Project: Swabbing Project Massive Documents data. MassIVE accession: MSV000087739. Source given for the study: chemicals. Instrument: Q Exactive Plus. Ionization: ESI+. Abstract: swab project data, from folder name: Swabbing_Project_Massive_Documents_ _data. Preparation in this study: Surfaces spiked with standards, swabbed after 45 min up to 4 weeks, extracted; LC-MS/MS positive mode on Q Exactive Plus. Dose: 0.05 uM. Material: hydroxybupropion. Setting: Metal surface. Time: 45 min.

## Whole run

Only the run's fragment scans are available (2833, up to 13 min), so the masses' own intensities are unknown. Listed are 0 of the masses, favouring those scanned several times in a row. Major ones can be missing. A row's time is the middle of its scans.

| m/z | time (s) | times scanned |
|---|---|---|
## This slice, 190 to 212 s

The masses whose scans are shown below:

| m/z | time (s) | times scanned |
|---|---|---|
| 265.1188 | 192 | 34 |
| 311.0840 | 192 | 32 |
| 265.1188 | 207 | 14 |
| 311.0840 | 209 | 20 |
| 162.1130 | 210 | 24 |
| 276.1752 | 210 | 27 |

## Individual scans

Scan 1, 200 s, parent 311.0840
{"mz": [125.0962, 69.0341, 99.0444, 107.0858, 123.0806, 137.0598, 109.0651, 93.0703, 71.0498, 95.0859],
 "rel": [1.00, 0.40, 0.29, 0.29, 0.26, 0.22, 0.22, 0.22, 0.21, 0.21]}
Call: Fragments with one fitting formula: 107.0858 C8H11+, 95.0859 C7H11+, 93.0703 C7H9+, 71.0498 C4H7O+, 69.0341 C4H5O+. Formula candidates: C18H16O3P+ 0.40; C19H16ClO2+ 0.38. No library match.

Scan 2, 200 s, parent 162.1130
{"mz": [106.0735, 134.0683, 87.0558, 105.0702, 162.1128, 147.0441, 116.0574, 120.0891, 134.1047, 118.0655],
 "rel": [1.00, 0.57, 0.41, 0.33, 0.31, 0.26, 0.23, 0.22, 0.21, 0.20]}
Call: Ion formula probably C7H16NO3+. This scan alone may not settle the call. Some main peaks are unassigned, so the spectrum may be mixed.

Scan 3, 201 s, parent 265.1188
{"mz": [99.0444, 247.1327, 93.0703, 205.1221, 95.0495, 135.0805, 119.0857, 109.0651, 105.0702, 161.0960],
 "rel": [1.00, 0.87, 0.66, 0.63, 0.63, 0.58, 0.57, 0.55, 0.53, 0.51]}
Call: Likely Phenylacetylglutamine, NC(=O)CCC(NC(=O)Cc1ccccc1)C(=O)O (C13H16N2O4, [M+H]+). Confidence 0.75. Class: Carboxylic acids and derivatives. This scan alone may not settle the call.
Annotated peaks:
- 161.0960 C11H13O+
- 135.0805 C9H11O+
- 119.0857 C9H11+
- 109.0651 C7H9O+
- 105.0702 C8H9+
- 99.0444 C5H7O2+
- 95.0495 C6H7O+
- 93.0703 C7H9+
Chance of each structure for C13H16N2O4 [M+H]+:
- Phenylacetylglutamine, NC(=O)CCC(NC(=O)Cc1ccccc1)C(=O)O 0.75
- not listed 0.25

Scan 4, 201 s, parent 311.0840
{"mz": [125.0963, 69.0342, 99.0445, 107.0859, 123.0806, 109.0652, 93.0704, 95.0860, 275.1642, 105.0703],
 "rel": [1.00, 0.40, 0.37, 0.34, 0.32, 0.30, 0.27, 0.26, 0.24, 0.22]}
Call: Fragments with one fitting formula: 107.0859 C8H11+, 105.0703 C8H9+, 95.0860 C7H11+, 93.0704 C7H9+, 69.0342 C4H5O+. Formula candidates: C19H16ClO2+ 0.37; C18H16O3P+ 0.33. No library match.

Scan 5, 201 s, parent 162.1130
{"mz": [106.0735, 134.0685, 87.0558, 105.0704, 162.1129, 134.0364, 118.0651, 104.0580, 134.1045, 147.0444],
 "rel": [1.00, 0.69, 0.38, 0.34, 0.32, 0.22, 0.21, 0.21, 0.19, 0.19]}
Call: Ion formula probably C7H16NO3+. This scan alone may not settle the call. Some main peaks are unassigned, so the spectrum may be mixed.

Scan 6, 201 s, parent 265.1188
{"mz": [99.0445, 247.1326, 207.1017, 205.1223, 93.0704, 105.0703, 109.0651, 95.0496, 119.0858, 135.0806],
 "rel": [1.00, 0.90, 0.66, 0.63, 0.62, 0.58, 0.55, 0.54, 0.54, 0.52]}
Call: Likely Phenylacetylglutamine, NC(=O)CCC(NC(=O)Cc1ccccc1)C(=O)O (C13H16N2O4, [M+H]+). Confidence 0.75. Class: Carboxylic acids and derivatives. This scan alone may not settle the call.
Annotated peaks:
- 207.1017 C12H15O3+ (loss of CH2N2O)
- 135.0806 C9H11O+
- 119.0858 C9H11+
- 109.0651 C7H9O+
- 105.0703 C8H9+
- 99.0445 C5H7O2+
- 95.0496 C6H7O+
- 93.0704 C7H9+
Chance of each structure for C13H16N2O4 [M+H]+:
- Phenylacetylglutamine, NC(=O)CCC(NC(=O)Cc1ccccc1)C(=O)O 0.75
- not listed 0.25

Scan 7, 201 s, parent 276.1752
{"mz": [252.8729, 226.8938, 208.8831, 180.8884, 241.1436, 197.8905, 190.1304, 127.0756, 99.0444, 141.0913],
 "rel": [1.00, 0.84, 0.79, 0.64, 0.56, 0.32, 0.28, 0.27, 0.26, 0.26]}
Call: No formula scored well. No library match.

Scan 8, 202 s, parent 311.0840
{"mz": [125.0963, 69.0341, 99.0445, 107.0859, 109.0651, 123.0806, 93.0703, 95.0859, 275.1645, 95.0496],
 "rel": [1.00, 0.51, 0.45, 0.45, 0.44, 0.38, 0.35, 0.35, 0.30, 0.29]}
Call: Fragments with one fitting formula: 107.0859 C8H11+, 95.0859 C7H11+, 93.0703 C7H9+, 69.0341 C4H5O+. Formula candidates: C18H16O3P+ 0.41; C19H16ClO2+ 0.39. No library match.

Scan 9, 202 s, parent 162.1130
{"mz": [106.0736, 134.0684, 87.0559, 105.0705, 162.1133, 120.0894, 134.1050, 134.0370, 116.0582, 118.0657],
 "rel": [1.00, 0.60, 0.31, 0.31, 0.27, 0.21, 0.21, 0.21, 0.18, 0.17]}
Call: The ion is C7H16NO3+. This scan alone may not settle the call. Some main peaks are unassigned, so the spectrum may be mixed.

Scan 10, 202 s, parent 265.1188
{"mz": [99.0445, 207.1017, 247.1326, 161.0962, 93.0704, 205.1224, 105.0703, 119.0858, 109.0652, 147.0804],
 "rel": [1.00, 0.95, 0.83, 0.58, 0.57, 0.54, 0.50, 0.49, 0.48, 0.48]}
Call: Likely Phenylacetylglutamine, NC(=O)CCC(NC(=O)Cc1ccccc1)C(=O)O (C13H16N2O4, [M+H]+). Confidence 0.75. Class: Carboxylic acids and derivatives. This scan alone may not settle the call.
Annotated peaks:
- 207.1017 C12H15O3+ (loss of CH2N2O)
- 161.0962 C11H13O+
- 147.0804 C10H11O+
- 119.0858 C9H11+
- 109.0652 C7H9O+
- 105.0703 C8H9+
- 99.0445 C5H7O2+
- 93.0704 C7H9+
Chance of each structure for C13H16N2O4 [M+H]+:
- Phenylacetylglutamine, NC(=O)CCC(NC(=O)Cc1ccccc1)C(=O)O 0.75
- not listed 0.25

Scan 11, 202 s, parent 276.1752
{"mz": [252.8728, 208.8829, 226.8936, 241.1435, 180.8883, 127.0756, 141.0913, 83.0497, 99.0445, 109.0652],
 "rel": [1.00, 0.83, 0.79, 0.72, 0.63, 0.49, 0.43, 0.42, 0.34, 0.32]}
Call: Fragments with one fitting formula: 83.0497 C5H7O+. No formula scored well. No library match.

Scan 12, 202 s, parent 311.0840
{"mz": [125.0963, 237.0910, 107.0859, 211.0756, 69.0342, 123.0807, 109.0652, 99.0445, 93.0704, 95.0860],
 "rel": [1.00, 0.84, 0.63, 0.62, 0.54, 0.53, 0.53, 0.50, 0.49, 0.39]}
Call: Fragments with one fitting formula: 107.0859 C8H11+, 95.0860 C7H11+, 93.0704 C7H9+, 69.0342 C4H5O+. Formula candidates: C18H16O3P+ 0.41; C19H16ClO2+ 0.39. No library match.

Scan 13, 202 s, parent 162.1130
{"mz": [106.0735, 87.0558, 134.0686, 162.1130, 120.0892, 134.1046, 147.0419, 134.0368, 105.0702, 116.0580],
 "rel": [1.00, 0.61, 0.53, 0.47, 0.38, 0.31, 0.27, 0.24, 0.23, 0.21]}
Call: The ion is C7H16NO3+. This scan alone may not settle the call. Some main peaks are unassigned, so the spectrum may be mixed.

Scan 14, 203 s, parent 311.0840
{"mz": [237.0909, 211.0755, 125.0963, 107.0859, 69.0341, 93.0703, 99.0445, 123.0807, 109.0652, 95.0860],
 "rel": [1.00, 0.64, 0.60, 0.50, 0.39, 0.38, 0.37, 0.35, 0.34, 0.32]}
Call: Fragments with one fitting formula: 107.0859 C8H11+, 95.0860 C7H11+, 93.0703 C7H9+, 69.0341 C4H5O+. Formula candidates: C18H16O3P+ 0.41; C19H16ClO2+ 0.40. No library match.

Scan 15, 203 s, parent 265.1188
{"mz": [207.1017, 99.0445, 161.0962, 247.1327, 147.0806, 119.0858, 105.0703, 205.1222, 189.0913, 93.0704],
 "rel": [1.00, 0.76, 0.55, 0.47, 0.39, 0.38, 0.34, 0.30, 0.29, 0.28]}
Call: Likely Phenylacetylglutamine, NC(=O)CCC(NC(=O)Cc1ccccc1)C(=O)O (C13H16N2O4, [M+H]+). Confidence 0.75. Class: Carboxylic acids and derivatives. This scan alone may not settle the call.
Annotated peaks:
- 207.1017 C12H15O3+ (loss of CH2N2O)
- 189.0913 C12H13O2+ (loss of CH4N2O2)
- 161.0962 C11H13O+
- 147.0806 C10H11O+
- 119.0858 C9H11+
- 105.0703 C8H9+
- 99.0445 C5H7O2+
- 93.0704 C7H9+
Chance of each structure for C13H16N2O4 [M+H]+:
- Phenylacetylglutamine, NC(=O)CCC(NC(=O)Cc1ccccc1)C(=O)O 0.75
- not listed 0.25

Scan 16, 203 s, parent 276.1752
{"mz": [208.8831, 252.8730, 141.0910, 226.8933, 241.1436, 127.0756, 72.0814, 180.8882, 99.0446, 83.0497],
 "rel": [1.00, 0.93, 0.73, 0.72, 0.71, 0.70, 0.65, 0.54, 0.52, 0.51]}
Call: Fragments with one fitting formula: 99.0446 C5H7O2+, 72.0814 C4H10N+. No formula scored well. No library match.

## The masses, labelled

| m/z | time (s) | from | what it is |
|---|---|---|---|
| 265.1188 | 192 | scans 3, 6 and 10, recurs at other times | likely Phenylacetylglutamine, C13H16N2O4 [M+H]+ (perhaps background, or a peak's tail) |
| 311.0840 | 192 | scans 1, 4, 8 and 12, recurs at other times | unlabelled (perhaps background, or a peak's tail) |
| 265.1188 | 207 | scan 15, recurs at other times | likely Phenylacetylglutamine, C13H16N2O4 [M+H]+ (perhaps background, or a peak's tail) |
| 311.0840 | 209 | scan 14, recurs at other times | unlabelled (perhaps background, or a peak's tail) |
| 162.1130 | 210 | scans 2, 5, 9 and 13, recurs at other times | tentatively C7H16NO3+ (the spectrum may be mixed) (perhaps background, or a peak's tail) |
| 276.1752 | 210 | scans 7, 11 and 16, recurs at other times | unlabelled (perhaps background, or a peak's tail) |